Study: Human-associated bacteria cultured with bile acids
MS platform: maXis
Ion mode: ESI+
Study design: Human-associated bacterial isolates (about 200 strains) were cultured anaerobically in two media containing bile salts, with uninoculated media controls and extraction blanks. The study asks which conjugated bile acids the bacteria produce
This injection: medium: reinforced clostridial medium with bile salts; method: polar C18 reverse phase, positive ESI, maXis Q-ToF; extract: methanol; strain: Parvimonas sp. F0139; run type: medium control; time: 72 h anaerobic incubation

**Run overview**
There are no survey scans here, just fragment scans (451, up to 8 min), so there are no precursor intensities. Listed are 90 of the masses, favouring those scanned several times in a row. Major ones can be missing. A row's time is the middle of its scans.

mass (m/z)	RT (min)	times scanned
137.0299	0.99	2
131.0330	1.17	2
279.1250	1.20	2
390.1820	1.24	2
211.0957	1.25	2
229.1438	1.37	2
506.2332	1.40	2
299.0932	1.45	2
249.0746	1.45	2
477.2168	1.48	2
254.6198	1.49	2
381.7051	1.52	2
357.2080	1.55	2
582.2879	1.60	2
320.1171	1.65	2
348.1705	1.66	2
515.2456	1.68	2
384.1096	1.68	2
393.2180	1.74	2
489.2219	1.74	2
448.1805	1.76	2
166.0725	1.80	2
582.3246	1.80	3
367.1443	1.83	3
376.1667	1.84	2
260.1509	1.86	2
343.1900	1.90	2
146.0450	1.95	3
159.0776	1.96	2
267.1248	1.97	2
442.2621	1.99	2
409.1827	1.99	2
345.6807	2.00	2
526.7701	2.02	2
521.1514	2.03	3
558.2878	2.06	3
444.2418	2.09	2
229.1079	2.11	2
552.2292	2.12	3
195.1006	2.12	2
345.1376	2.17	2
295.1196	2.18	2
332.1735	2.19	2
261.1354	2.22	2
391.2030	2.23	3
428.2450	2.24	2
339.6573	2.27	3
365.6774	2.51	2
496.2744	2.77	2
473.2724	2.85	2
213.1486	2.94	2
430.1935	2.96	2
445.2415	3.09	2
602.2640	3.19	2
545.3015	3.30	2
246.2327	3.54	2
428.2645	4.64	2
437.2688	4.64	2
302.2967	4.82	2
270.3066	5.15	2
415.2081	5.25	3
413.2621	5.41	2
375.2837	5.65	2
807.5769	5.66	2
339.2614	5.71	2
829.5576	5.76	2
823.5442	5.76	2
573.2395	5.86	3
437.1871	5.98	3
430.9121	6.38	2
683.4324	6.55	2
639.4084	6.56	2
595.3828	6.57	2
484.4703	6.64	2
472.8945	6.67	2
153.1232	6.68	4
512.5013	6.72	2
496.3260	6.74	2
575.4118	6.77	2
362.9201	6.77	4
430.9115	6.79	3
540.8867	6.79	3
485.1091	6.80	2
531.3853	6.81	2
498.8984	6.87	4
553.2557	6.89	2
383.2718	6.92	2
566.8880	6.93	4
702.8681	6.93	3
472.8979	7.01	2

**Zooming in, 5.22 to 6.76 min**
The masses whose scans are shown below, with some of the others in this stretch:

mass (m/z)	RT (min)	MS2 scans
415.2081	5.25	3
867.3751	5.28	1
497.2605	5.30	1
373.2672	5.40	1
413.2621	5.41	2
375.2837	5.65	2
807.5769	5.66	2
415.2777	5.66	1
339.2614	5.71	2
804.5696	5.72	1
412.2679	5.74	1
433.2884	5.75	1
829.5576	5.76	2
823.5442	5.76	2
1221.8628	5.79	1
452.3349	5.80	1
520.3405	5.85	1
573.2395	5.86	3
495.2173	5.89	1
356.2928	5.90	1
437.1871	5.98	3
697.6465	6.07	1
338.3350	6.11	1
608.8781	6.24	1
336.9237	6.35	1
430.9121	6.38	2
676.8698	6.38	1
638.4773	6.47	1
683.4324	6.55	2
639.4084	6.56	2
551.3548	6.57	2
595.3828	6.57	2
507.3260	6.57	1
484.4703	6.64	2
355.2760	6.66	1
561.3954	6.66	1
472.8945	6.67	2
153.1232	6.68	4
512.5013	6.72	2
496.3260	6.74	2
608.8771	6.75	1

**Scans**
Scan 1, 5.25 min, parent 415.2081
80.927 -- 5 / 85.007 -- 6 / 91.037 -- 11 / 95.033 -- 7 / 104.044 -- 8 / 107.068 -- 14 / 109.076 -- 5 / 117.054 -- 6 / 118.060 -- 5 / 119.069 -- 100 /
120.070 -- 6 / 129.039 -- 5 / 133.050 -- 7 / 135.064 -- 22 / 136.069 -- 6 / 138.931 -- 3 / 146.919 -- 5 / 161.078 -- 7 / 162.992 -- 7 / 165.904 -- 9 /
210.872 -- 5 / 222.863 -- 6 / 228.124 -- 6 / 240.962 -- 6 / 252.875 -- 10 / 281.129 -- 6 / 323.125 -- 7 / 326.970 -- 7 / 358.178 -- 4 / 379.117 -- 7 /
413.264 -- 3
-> Ion formula probably C22H32NaO6+. A better scan would help confirm this.

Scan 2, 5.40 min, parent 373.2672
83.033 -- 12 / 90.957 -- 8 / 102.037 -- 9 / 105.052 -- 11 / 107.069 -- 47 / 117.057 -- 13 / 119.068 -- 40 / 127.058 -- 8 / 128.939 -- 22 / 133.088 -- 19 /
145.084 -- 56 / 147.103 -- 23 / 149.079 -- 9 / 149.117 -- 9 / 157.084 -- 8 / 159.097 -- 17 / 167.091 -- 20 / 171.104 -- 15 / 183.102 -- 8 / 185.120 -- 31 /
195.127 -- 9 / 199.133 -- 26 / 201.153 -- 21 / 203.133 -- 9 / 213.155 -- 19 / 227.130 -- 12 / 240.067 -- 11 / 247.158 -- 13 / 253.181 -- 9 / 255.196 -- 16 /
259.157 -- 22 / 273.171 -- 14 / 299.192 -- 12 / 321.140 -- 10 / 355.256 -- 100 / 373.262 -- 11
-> Ion formula probably C19H37N2O5+. A better scan would help confirm this.

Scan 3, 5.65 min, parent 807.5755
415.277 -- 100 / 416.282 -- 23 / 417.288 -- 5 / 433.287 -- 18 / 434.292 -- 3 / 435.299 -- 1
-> Composition C48H80NaO8+; not identified further. A better scan would help confirm this. Much of the strong signal is not assigned to this ion.

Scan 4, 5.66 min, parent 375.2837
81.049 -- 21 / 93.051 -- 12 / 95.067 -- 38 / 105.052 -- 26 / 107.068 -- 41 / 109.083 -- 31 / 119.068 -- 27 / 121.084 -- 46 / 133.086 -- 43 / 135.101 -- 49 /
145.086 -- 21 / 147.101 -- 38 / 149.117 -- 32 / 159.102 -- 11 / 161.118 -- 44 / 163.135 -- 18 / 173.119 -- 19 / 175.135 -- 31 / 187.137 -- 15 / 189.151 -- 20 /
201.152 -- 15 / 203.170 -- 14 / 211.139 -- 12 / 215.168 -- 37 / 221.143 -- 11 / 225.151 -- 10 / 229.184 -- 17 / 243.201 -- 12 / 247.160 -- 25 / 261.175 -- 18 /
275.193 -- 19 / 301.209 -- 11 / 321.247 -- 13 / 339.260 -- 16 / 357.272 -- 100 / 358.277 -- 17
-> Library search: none. No confident formula. Losses from the precursor: H2O to 357.272. Small ions: 161.118 C8H17O3+, 149.117 C7H17O3+, 135.101 C6H15O3+.

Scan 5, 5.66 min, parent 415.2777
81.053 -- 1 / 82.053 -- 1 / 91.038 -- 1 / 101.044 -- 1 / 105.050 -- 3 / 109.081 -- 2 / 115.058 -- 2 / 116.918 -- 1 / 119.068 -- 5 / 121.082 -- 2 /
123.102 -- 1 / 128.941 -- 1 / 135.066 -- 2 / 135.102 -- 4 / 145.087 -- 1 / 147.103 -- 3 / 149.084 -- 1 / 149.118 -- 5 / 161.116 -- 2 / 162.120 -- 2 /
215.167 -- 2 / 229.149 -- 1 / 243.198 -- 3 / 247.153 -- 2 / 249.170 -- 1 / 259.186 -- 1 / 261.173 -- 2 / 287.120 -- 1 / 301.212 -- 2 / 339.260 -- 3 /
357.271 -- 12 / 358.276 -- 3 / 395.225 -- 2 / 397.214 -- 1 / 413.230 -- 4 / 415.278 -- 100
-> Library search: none. No confident formula. Small ions: 149.118 C7H17O3+, 135.102 C6H15O3+.

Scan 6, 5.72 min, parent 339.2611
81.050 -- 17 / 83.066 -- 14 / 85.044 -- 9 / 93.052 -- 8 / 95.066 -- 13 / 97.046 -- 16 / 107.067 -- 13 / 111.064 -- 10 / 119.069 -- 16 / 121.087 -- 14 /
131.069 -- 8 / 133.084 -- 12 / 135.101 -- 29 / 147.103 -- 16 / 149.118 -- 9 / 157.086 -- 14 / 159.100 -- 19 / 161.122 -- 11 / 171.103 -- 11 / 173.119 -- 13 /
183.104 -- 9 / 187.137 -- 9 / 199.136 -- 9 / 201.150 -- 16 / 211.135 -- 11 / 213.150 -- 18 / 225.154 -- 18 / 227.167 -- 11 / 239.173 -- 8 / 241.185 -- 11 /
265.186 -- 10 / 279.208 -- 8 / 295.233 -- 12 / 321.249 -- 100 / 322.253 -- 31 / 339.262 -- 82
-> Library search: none. No confident formula. Losses from the precursor: H2O to 321.249. Small ions: 135.101 C6H15O3+.

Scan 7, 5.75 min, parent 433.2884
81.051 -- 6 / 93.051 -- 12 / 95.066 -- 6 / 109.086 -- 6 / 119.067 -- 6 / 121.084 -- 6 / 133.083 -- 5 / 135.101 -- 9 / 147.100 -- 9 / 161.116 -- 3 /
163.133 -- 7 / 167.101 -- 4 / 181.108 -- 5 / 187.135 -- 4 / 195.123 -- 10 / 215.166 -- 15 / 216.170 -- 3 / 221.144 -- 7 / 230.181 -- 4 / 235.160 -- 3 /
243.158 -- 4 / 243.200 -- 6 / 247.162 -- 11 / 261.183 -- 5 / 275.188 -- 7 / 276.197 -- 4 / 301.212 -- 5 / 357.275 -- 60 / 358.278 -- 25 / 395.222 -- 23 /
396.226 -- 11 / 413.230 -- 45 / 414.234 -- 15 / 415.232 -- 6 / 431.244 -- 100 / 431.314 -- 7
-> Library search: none. No confident formula. Small ions: 163.133 C8H19O3+, 135.101 C6H15O3+.

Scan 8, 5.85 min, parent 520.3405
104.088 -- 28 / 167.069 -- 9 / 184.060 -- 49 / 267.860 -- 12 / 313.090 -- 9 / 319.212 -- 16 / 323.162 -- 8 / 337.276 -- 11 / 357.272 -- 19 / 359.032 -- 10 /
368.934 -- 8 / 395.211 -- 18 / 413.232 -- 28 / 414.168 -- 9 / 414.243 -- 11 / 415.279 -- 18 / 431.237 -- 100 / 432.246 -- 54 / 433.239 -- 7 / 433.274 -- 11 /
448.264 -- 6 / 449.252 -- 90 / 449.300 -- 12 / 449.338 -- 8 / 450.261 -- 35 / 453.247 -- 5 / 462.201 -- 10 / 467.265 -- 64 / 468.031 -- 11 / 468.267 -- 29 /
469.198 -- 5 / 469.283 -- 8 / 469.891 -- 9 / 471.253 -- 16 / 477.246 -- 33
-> Composition C26H51NO7P+; not identified further. A better scan would help confirm this. Much of the strong signal is not assigned to this ion.

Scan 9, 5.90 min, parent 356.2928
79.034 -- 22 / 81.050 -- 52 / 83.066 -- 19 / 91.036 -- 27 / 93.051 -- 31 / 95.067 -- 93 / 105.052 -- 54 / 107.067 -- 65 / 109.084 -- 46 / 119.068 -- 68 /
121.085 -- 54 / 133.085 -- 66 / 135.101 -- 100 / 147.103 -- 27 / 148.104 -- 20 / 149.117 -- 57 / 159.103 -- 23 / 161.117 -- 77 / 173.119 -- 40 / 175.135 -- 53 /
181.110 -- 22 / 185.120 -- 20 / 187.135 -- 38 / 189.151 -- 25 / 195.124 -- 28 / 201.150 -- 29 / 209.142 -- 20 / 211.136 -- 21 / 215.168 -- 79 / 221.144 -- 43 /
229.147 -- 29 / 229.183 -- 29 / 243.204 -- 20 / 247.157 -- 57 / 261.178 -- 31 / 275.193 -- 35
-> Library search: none. No confident formula. Small ions: 149.117 C7H17O3+, 135.101 C6H15O3+, 121.085 C5H13O3+.

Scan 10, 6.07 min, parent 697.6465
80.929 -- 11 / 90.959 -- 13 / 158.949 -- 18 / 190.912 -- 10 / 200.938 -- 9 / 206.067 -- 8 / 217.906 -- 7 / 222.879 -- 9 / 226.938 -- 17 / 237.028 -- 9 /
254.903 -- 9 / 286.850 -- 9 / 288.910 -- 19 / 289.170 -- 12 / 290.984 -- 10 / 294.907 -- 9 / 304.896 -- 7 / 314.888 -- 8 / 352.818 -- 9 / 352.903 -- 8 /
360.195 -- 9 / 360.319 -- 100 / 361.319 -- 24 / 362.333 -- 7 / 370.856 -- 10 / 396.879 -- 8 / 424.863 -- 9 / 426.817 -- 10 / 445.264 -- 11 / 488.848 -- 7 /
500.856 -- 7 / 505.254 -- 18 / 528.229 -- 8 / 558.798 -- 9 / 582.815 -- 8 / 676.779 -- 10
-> Likely inorganic or metal-containing ion. (p = 0.65)

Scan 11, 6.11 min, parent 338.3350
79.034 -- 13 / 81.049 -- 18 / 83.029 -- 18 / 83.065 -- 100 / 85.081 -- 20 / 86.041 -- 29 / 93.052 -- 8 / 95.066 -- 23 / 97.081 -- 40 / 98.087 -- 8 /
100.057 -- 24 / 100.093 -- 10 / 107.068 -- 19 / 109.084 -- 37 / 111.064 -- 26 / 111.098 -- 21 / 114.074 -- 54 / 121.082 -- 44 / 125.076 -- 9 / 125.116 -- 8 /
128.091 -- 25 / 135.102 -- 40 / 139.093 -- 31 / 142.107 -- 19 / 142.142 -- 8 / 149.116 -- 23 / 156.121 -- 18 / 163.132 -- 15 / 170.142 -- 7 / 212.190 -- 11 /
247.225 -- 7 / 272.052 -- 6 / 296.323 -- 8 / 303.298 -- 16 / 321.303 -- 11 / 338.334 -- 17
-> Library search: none. No confident formula. Losses from the precursor: H2O + NH3 to 303.298. Small ions: 135.102 C6H15O3+.

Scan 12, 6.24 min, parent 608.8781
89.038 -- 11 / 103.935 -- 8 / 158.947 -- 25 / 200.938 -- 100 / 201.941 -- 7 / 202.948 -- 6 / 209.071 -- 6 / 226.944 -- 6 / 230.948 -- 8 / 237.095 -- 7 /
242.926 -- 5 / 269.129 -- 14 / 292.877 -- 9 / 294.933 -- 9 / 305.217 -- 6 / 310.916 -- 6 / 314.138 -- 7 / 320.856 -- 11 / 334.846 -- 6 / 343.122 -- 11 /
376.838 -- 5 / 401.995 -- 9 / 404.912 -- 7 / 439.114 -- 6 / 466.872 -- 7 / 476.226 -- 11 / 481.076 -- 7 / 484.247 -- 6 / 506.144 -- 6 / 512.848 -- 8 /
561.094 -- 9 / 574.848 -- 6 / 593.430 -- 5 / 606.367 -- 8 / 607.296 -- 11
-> Likely inorganic or metal-containing ion. A better scan would help confirm this. (p = 0.77)

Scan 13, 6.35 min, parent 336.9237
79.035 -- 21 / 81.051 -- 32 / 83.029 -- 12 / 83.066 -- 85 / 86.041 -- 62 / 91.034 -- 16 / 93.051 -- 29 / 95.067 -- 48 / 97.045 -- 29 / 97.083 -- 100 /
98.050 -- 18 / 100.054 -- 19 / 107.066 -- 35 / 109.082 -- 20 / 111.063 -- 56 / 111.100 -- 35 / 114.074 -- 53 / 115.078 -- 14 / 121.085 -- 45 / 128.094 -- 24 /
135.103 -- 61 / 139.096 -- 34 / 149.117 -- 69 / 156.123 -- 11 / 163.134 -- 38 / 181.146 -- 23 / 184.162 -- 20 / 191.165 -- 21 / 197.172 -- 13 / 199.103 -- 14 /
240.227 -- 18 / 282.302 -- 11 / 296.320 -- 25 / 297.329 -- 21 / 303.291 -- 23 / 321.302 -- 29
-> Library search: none. No confident formula.

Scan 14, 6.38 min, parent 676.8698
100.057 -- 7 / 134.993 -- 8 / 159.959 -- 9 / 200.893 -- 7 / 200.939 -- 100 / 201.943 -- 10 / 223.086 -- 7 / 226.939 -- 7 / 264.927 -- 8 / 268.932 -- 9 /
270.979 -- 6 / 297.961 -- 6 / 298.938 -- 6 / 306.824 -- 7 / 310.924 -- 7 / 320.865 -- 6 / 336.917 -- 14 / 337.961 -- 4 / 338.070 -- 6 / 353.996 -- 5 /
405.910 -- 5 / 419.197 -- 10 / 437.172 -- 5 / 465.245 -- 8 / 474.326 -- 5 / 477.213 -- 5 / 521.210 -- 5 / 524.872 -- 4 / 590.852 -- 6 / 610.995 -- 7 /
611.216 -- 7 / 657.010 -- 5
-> Likely inorganic or metal-containing ion. (p = 0.65)

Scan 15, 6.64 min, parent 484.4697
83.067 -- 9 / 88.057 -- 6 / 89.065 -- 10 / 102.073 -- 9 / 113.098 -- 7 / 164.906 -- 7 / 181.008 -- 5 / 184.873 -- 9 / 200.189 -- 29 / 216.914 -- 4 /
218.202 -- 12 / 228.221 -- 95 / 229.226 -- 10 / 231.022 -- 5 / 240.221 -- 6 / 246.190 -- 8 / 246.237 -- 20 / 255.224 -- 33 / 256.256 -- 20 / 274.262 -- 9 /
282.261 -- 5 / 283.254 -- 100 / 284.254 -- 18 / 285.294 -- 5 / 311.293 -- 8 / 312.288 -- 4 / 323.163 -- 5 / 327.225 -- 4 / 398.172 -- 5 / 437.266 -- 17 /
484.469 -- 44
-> Ion formula probably C30H62NO3+. A better scan would help confirm this. Much of the strong signal is not assigned to this ion.

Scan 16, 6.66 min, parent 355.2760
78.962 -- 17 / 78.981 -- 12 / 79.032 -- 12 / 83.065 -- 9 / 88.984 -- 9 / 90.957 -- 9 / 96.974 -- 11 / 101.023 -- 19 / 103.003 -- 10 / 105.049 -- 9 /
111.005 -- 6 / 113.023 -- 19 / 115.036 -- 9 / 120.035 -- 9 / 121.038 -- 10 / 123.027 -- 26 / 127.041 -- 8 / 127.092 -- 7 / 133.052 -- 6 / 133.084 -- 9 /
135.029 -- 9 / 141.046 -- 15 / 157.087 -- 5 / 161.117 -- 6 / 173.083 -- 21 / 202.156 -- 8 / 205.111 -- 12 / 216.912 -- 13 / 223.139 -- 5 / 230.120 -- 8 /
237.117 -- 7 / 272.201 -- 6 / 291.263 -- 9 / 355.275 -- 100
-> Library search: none. No confident formula. Small ions: 113.023 C5H5O3+, 103.003 C3H3O4+, 101.023 C4H5O3+.

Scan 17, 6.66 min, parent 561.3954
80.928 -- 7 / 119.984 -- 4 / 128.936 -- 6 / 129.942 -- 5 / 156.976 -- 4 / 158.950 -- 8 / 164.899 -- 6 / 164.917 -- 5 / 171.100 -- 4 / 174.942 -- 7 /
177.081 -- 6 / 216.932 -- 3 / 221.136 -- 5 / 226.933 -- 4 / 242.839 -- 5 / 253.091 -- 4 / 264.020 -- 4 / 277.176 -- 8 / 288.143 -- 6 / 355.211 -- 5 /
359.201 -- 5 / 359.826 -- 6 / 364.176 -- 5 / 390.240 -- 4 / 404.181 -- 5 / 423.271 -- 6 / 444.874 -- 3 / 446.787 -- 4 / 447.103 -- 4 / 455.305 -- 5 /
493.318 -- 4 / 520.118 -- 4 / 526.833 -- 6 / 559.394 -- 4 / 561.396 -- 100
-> Ion formula probably C28H58NaO9+. A better scan would help confirm this.

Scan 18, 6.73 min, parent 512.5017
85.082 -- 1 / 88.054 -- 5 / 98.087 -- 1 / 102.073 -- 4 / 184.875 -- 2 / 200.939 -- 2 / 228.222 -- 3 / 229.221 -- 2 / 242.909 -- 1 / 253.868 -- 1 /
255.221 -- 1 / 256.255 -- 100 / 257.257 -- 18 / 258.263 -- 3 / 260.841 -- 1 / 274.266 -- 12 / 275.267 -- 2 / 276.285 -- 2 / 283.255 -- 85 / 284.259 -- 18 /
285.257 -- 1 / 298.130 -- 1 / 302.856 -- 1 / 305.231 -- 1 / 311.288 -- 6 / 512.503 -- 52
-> Composition C32H66NO3+; not identified further. A better scan would help confirm this. Much of the strong signal is not assigned to this ion.

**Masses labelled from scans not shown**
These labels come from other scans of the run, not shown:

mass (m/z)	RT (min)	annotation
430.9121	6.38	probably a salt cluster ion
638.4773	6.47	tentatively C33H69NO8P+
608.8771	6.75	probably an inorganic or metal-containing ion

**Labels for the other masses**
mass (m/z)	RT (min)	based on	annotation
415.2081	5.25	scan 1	tentatively C22H32NaO6+
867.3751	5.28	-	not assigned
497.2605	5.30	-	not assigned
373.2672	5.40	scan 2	tentatively C19H37N2O5+
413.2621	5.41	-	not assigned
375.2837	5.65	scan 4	not assigned
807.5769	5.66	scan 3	probably C48H80NaO8+ (the spectrum may be mixed)
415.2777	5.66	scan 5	not assigned
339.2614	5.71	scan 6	not assigned
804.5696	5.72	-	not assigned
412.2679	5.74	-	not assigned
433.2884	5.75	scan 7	not assigned
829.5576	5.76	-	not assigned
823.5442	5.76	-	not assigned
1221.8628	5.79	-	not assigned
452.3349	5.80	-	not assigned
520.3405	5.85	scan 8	probably C26H51NO7P+ (the spectrum may be mixed)
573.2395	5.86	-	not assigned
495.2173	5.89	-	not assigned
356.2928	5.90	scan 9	not assigned
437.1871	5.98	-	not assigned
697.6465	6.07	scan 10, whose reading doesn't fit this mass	not assigned
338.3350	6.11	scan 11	not assigned
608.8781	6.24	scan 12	probably an inorganic or metal-containing ion
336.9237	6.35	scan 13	not assigned
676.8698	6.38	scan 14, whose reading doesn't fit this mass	not assigned
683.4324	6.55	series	likely a PEG-type polymer or detergent, in a series with steps of C2H4O
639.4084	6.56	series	likely a PEG-type polymer or detergent, in a series with steps of C2H4O
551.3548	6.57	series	likely a PEG-type polymer or detergent, in a series with steps of C2H4O
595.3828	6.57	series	likely a PEG-type polymer or detergent, in a series with steps of C2H4O
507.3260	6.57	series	likely a PEG-type polymer or detergent, in a series with steps of C2H4O
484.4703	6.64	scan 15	tentatively C30H62NO3+ (the spectrum may be mixed)
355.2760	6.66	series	likely a PEG-type polymer or detergent, in a series with steps of C2H4O
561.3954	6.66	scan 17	tentatively C28H58NaO9+
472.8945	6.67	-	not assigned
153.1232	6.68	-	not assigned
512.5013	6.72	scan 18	probably C32H66NO3+ (the spectrum may be mixed)
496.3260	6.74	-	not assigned